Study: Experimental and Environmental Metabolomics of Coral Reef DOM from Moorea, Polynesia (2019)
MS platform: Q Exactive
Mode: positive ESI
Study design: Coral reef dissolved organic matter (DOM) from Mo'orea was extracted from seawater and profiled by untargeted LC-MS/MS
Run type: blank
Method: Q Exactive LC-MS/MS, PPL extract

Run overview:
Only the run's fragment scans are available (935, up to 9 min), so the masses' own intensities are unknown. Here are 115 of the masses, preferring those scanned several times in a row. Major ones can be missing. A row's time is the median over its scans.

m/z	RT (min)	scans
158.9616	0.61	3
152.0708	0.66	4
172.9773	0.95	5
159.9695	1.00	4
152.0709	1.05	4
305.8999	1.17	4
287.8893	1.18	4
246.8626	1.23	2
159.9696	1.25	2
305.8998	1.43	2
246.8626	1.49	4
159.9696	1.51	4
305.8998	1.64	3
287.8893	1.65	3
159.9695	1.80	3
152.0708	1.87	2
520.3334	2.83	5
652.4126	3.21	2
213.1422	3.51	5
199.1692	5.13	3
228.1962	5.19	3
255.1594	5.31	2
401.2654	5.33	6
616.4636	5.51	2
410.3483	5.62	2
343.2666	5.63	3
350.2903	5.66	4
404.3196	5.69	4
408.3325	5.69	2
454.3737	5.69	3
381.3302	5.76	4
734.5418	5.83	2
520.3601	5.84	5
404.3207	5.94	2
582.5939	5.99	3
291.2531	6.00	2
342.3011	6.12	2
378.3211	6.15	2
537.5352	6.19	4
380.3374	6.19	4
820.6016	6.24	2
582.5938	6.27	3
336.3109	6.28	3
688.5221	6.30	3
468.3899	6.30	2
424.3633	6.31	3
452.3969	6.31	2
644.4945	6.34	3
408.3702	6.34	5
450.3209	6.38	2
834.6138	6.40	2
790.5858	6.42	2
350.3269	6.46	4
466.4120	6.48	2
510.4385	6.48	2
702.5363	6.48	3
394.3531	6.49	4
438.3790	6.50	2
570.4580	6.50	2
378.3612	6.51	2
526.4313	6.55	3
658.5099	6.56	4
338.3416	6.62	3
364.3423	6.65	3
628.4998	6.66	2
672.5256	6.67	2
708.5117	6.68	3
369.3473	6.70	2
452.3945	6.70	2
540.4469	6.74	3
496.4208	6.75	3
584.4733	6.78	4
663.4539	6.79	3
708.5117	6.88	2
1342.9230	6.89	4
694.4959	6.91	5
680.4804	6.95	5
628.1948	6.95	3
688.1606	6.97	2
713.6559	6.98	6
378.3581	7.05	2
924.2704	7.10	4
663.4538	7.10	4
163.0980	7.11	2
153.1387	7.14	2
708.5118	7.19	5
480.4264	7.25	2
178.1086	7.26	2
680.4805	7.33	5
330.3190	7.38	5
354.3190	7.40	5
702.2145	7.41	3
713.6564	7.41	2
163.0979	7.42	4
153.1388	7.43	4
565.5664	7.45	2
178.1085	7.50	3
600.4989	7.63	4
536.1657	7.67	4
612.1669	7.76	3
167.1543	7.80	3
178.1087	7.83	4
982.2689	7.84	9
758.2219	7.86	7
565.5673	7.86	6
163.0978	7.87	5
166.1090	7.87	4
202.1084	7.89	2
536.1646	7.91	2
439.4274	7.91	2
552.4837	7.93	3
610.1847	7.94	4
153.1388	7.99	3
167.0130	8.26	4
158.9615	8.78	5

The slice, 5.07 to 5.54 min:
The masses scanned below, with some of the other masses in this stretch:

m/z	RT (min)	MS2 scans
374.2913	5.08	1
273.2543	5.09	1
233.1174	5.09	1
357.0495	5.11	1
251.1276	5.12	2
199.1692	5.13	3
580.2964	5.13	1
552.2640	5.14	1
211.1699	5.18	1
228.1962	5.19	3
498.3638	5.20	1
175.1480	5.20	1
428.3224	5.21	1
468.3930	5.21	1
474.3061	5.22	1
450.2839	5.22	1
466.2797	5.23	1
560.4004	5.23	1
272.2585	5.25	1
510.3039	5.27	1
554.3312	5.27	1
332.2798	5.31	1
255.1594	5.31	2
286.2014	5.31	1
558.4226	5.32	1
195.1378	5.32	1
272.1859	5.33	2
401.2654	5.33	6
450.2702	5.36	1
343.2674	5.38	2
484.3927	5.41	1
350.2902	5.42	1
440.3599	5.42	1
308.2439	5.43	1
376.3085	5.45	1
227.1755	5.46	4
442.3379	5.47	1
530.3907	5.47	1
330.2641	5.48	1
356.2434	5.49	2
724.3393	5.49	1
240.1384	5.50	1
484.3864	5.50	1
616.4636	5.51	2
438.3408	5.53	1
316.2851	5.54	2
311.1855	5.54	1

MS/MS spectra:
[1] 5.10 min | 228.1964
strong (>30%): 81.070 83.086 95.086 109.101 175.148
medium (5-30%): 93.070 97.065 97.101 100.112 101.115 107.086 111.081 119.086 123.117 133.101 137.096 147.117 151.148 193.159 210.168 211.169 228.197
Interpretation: Ion formula C13H26NO2+; adduct and structure open.
Peaks: 228.197 = C13H26NO2+ (precursor); 211.169 = C13H23O2+ loss of NH3; 193.159 = C13H21O+ loss of H2O + NH3; 175.148 = C13H19+ loss of 2 H2O + NH3; 151.148 = C11H19+ loss of C2H7NO2; 147.117 = C11H15+; 123.117 = C9H15+; 119.086 = C9H11+; 111.081 = C7H11O+; 109.101 = C8H13+; 107.086 = C8H11+; 100.112 = C6H14N+; 97.101 = C7H13+; 97.065 = C6H9O+; 95.086 = C7H11+; 93.070 = C7H9+; 83.086 = C6H11+; 81.070 = C6H9+

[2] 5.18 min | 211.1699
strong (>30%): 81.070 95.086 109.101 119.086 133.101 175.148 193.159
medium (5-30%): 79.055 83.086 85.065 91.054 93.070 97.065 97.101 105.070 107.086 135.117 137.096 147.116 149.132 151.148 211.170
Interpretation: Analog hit: 3-hydroxylauric acid | CCCCCCCCCC(O)CC(=O)O | [M+H-H2O]+ | delta +12.0000 | +C. Ion formula C13H23O2+. The formula is firmer than the structure.
Peaks: 211.170 = C13H23O2+ (precursor); 193.159 = C13H21O+ loss of H2O; 175.148 = C13H19+ loss of 2 H2O; 151.148 = C11H19+ loss of C2H4O2; 149.132 = C11H17+ loss of C2H6O2; 147.116 = C11H15+; 137.096 = C9H13O+ loss of C4H10O; 135.117 = C10H15+ loss of C3H8O2; 109.101 = C8H13+; 107.086 = C8H11+; 105.070 = C8H9+; 97.101 = C7H13+; 97.065 = C6H9O+; 95.086 = C7H11+; 93.070 = C7H9+; 91.054 = C7H7+; 85.065 = C5H9O+; 83.086 = C6H11+; 81.070 = C6H9+; 79.055 = C6H7+

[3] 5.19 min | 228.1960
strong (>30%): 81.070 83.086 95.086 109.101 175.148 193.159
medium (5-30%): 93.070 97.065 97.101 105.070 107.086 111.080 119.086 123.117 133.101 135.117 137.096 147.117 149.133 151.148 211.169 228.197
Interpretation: Ion formula C13H26NO2+; adduct and structure open.
Peaks: 228.197 = C13H26NO2+ (precursor); 211.169 = C13H23O2+ loss of NH3; 193.159 = C13H21O+ loss of H2O + NH3; 175.148 = C13H19+ loss of 2 H2O + NH3; 151.148 = C11H19+ loss of C2H7NO2; 149.133 = C11H17+; 147.117 = C11H15+; 135.117 = C10H15+; 123.117 = C9H15+; 119.086 = C9H11+; 111.080 = C7H11O+; 109.101 = C8H13+; 107.086 = C8H11+; 105.070 = C8H9+; 97.101 = C7H13+; 97.065 = C6H9O+; 95.086 = C7H11+; 93.070 = C7H9+; 83.086 = C6H11+; 81.070 = C6H9+

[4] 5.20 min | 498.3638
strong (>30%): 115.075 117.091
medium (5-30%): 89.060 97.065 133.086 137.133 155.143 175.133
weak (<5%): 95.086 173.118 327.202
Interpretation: C24H52NO9+; most likely C24H48O9 as [M+NH4]+. No structure assigned.
Peaks: 327.202 = C14H31O8+; 175.133 = C9H19O3+; 173.118 = C9H17O3+; 155.143 = C10H19O+; 137.133 = C10H17+; 117.091 = C6H13O2+; 115.075 = C6H11O2+; 97.065 = C6H9O+; 95.086 = C7H11+; 89.060 = C4H9O2+

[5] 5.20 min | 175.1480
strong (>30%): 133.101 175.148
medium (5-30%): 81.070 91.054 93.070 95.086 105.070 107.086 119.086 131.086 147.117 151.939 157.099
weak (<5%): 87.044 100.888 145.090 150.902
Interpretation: Ion formula C13H19+; adduct and structure open.
Peaks: 175.148 = C13H19+ (precursor); 147.117 = C11H15+ loss of C2H4; 131.086 = C10H11+ loss of C3H8; 119.086 = C9H11+ loss of C4H8; 107.086 = C8H11+ loss of C5H8; 105.070 = C8H9+ loss of C5H10; 95.086 = C7H11+ loss of C6H8; 93.070 = C7H9+ loss of C6H10; 91.054 = C7H7+ loss of C6H12; 81.070 = C6H9+ loss of C7H10

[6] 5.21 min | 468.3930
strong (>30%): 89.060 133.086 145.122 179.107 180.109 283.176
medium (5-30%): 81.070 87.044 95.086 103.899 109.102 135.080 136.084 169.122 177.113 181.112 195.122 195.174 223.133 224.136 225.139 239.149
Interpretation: Small ions: 145.122 C8H17O2+, 135.080 C9H11O+, 95.086 C7H11+, 89.060 C4H9O2+, 87.044 C4H7O2+, 81.070 C6H9+. Possible markers: 89.060 (polyethylene glycol unit). No confident formula. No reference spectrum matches.

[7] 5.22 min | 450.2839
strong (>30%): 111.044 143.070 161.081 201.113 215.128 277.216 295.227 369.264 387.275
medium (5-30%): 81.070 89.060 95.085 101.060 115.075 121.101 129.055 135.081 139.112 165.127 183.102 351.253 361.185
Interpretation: Small ions: 143.070 C7H11O3+, 135.081 C9H11O+, 129.055 C6H9O3+, 121.101 C9H13+, 101.060 C5H9O2+, 95.085 C7H11+, 89.060 C4H9O2+, 81.070 C6H9+. Candidate ion formulas, none certain: C25H40NO6+, score 0.35; C23H41NNaO6+, score 0.08. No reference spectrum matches.

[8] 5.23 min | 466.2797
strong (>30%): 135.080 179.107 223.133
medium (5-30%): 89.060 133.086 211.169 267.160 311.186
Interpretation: C25H40NO7+; most likely C25H36O7 as [M+NH4]+. No structure assigned.
Structure candidates for C25H36O7 [M+NH4]+, most likely first: CC(C)(c1ccc(OCCOCCO)cc1)c1ccc(OCCOCCOCCO)cc1 (in silico): 21%; not listed: 79%
Peaks: 311.186 = C17H27O5+; 267.160 = C15H23O4+; 223.133 = C13H19O3+; 211.169 = C13H23O2+; 179.107 = C11H15O2+; 135.080 = C9H11O+

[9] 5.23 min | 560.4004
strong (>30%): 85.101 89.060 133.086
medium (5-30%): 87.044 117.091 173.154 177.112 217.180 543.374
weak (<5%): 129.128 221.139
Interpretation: [M+NH4]+ of C26H54O11; best candidate, uncertain: CCCCCCOCCOCCOCCOCCOCCOCCOCCOCCOCCOCCO.
Structure candidates for C26H54O11 [M+NH4]+, most likely first: CCCCCCOCCOCCOCCOCCOCCOCCOCCOCCOCCOCCO: 52%; CCC(C)CCOCCOCCOCCOCCOCCOCCOCCOCCOCCOCCO (in silico): 3%; not listed: 45%
Peaks: 543.374 = C26H55O11+ loss of NH3; 221.139 = C10H21O5+; 217.180 = C12H25O3+; 177.112 = C8H17O4+; 173.154 = C10H21O2+; 129.128 = C8H17O+; 117.091 = C6H13O2+; 89.060 = C4H9O2+; 87.044 = C4H7O2+; 85.101 = C6H13+

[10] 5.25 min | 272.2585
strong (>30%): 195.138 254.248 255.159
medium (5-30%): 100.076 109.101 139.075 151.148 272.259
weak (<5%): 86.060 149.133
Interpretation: Ion formula probably C16H34NO2+. Much of the strong signal is not assigned to this ion.

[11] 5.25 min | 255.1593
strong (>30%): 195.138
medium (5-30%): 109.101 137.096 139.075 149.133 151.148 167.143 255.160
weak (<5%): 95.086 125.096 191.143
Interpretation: Ion formula C14H23O4+; adduct and structure open.
Peaks: 255.160 = C14H23O4+ (precursor); 195.138 = C12H19O2+ loss of C2H4O2; 191.143 = C13H19O+ loss of CH2O2 + H2O; 167.143 = C11H19O+ loss of C3H4O3; 151.148 = C11H19+; 149.133 = C11H17+; 139.075 = C8H11O2+; 137.096 = C9H13O+; 125.096 = C8H13O+; 109.101 = C8H13+; 95.086 = C7H11+

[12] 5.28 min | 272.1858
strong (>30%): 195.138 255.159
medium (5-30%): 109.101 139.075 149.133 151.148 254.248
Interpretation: Ion formula C14H26NO4+; adduct and structure open.
Peaks: 255.159 = C14H23O4+ loss of NH3; 195.138 = C12H19O2+ loss of C2H7NO2; 151.148 = C11H19+; 149.133 = C11H17+; 139.075 = C8H11O2+; 109.101 = C8H13+

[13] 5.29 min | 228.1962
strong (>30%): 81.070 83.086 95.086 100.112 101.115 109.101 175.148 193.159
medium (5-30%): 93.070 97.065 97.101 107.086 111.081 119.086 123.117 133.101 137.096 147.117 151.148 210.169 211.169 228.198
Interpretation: Ion formula C13H26NO2+; adduct and structure open. Class: Fatty Acyls.
Peaks: 228.198 = C13H26NO2+ (precursor); 211.169 = C13H23O2+ loss of NH3; 193.159 = C13H21O+ loss of H2O + NH3; 175.148 = C13H19+ loss of 2 H2O + NH3; 151.148 = C11H19+ loss of C2H7NO2; 147.117 = C11H15+; 123.117 = C9H15+; 119.086 = C9H11+; 111.081 = C7H11O+; 109.101 = C8H13+; 107.086 = C8H11+; 100.112 = C6H14N+; 97.101 = C7H13+; 97.065 = C6H9O+; 95.086 = C7H11+; 93.070 = C7H9+; 83.086 = C6H11+; 81.070 = C6H9+

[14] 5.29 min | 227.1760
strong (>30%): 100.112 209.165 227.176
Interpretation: Ion formula C12H23N2O2+; adduct and structure open.
Peaks: 227.176 = C12H23N2O2+ (precursor); 209.165 = C12H21N2O+ loss of H2O; 100.112 = C6H14N+

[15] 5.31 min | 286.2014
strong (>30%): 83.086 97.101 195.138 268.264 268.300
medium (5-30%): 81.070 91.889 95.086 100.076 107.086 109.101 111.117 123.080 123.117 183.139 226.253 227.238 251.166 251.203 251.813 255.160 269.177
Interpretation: Ion formula C15H28NO4+; adduct and structure open.
Peaks: 255.160 = C14H23O4+ loss of CH5N; 195.138 = C12H19O2+ loss of C3H9NO2; 183.139 = C11H19O2+; 123.117 = C9H15+; 123.080 = C8H11O+; 111.117 = C8H15+; 109.101 = C8H13+; 107.086 = C8H11+; 97.101 = C7H13+; 95.086 = C7H11+; 83.086 = C6H11+; 81.070 = C6H9+

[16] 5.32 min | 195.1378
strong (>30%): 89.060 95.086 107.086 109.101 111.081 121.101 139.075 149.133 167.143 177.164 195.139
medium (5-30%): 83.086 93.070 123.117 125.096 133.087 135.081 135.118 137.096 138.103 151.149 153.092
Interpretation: C12H19O2+; most likely C12H18O2 as [M+H]+. No structure assigned.
Peaks: 195.139 = C12H19O2+ (precursor); 167.143 = C11H19O+ loss of CO; 153.092 = C9H13O2+ loss of C3H6; 151.149 = C11H19+ loss of CO2; 149.133 = C11H17+ loss of CH2O2; 139.075 = C8H11O2+ loss of C4H8; 137.096 = C9H13O+ loss of C3H6O; 135.118 = C10H15+ loss of C2H4O2; 135.081 = C9H11O+ loss of C3H8O; 125.096 = C8H13O+ loss of C4H6O; 123.117 = C9H15+ loss of C3H4O2; 121.101 = C9H13+ loss of C3H6O2; 111.081 = C7H11O+ loss of C5H8O; 109.101 = C8H13+ loss of C4H6O2; 107.086 = C8H11+ loss of C4H8O2; 95.086 = C7H11+; 93.070 = C7H9+; 83.086 = C6H11+

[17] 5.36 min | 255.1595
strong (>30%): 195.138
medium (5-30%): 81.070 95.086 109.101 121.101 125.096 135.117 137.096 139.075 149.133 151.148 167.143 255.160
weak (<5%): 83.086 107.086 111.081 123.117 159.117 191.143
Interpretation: Ion formula C14H23O4+; adduct and structure open.
Peaks: 255.160 = C14H23O4+ (precursor); 195.138 = C12H19O2+ loss of C2H4O2; 191.143 = C13H19O+ loss of CH2O2 + H2O; 167.143 = C11H19O+ loss of C3H4O3; 159.117 = C12H15+; 151.148 = C11H19+; 149.133 = C11H17+; 139.075 = C8H11O2+; 137.096 = C9H13O+; 135.117 = C10H15+; 125.096 = C8H13O+; 123.117 = C9H15+; 121.101 = C9H13+; 111.081 = C7H11O+; 109.101 = C8H13+; 107.086 = C8H11+; 95.086 = C7H11+; 83.086 = C6H11+; 81.070 = C6H9+

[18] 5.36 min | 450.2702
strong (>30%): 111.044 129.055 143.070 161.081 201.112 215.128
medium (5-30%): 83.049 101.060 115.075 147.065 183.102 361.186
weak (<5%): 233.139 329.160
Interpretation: C21H40NO9+; most likely C21H36O9 as [M+NH4]+. No structure assigned.
Peaks: 361.186 = C17H29O8+ loss of C4H11NO; 233.139 = C11H21O5+; 215.128 = C11H19O4+; 201.112 = C10H17O4+; 183.102 = C10H15O3+; 161.081 = C7H13O4+; 147.065 = C6H11O4+; 143.070 = C7H11O3+; 129.055 = C6H9O3+; 115.075 = C6H11O2+; 111.044 = C6H7O2+; 101.060 = C5H9O2+; 83.049 = C5H7O+

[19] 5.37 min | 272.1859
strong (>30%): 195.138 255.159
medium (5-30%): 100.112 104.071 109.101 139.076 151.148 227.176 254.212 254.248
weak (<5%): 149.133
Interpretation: Ion formula C14H26NO4+; adduct and structure open.
Peaks: 255.159 = C14H23O4+ loss of NH3; 195.138 = C12H19O2+ loss of C2H7NO2; 151.148 = C11H19+; 149.133 = C11H17+; 139.076 = C8H11O2+; 109.101 = C8H13+

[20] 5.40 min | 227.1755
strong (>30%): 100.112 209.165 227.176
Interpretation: Ion formula C12H23N2O2+; adduct and structure open.
Peaks: 227.176 = C12H23N2O2+ (precursor); 209.165 = C12H21N2O+ loss of H2O; 100.112 = C6H14N+

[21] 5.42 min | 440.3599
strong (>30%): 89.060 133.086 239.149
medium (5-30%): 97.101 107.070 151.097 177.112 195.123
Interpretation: C22H50NO7+; most likely C22H46O7 as [M+NH4]+. No structure assigned.
Structure candidates for C22H46O7 [M+NH4]+, most likely first: OCCCCCCCCCCCCOCCOCCOCCOCCOCCO: 21%; CCCCCCCCCCC(O)COCCOCCOCCOCCOCCO: 5%; not listed: 74%
Peaks: 239.149 = C10H23O6+; 195.123 = C8H19O5+; 177.112 = C8H17O4+; 151.097 = C6H15O4+; 107.070 = C4H11O3+; 97.101 = C7H13+; 89.060 = C4H9O2+

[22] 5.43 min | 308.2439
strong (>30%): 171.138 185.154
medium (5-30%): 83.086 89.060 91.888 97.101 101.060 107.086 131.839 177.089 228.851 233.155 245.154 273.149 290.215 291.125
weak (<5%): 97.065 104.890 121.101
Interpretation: Small ions: 107.086 C8H11+, 101.060 C5H9O2+, 97.101 C7H13+, 89.060 C4H9O2+, 83.086 C6H11+. No confident formula. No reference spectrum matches.

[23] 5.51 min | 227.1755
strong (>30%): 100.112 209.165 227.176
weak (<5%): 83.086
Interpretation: Ion formula C12H23N2O2+; adduct and structure open.
Peaks: 227.176 = C12H23N2O2+ (precursor); 209.165 = C12H21N2O+ loss of H2O; 100.112 = C6H14N+; 83.086 = C6H11+

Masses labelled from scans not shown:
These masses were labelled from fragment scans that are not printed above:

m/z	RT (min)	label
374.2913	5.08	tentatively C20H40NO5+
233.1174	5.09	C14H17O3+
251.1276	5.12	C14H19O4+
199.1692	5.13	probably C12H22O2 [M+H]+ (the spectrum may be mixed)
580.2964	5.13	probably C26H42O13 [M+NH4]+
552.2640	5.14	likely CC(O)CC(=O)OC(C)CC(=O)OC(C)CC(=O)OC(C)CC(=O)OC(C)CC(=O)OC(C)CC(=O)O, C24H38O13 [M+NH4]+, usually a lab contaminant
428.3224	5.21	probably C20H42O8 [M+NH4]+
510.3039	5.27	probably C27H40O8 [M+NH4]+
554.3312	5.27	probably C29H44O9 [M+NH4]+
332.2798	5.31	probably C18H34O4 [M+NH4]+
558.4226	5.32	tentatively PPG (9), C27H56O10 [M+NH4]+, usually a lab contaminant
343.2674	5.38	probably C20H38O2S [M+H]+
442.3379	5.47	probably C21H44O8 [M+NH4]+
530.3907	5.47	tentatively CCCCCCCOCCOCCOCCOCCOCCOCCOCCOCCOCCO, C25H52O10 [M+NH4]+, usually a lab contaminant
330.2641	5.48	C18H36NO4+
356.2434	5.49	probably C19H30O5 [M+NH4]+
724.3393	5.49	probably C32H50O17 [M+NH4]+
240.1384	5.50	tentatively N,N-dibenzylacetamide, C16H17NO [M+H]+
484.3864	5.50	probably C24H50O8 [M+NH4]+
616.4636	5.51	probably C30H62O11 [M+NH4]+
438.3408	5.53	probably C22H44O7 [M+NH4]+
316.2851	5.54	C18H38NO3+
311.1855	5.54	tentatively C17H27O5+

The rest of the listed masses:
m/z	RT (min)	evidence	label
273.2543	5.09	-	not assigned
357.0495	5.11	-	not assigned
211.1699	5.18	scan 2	C13H23O2+
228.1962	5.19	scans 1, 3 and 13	C13H26NO2+
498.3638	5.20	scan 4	probably C24H48O9 [M+NH4]+
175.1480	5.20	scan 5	C13H19+
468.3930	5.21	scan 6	not assigned
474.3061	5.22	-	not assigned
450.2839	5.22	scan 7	not assigned
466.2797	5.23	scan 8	probably C25H36O7 [M+NH4]+
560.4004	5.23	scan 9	tentatively CCCCCCOCCOCCOCCOCCOCCOCCOCCOCCOCCOCCO, C26H54O11 [M+NH4]+, usually a lab contaminant
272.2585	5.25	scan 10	tentatively C16H34NO2+ (the spectrum may be mixed)
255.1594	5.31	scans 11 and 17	C14H23O4+
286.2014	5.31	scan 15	C15H28NO4+
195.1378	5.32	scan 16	probably C12H18O2 [M+H]+
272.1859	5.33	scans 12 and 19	C14H26NO4+
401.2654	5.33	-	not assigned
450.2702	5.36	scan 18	probably C21H36O9 [M+NH4]+
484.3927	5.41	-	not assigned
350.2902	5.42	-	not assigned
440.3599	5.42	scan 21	probably C22H46O7 [M+NH4]+
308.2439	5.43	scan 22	not assigned
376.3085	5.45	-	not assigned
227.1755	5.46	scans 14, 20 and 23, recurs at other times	C12H23N2O2+ (perhaps background, or a peak's tail)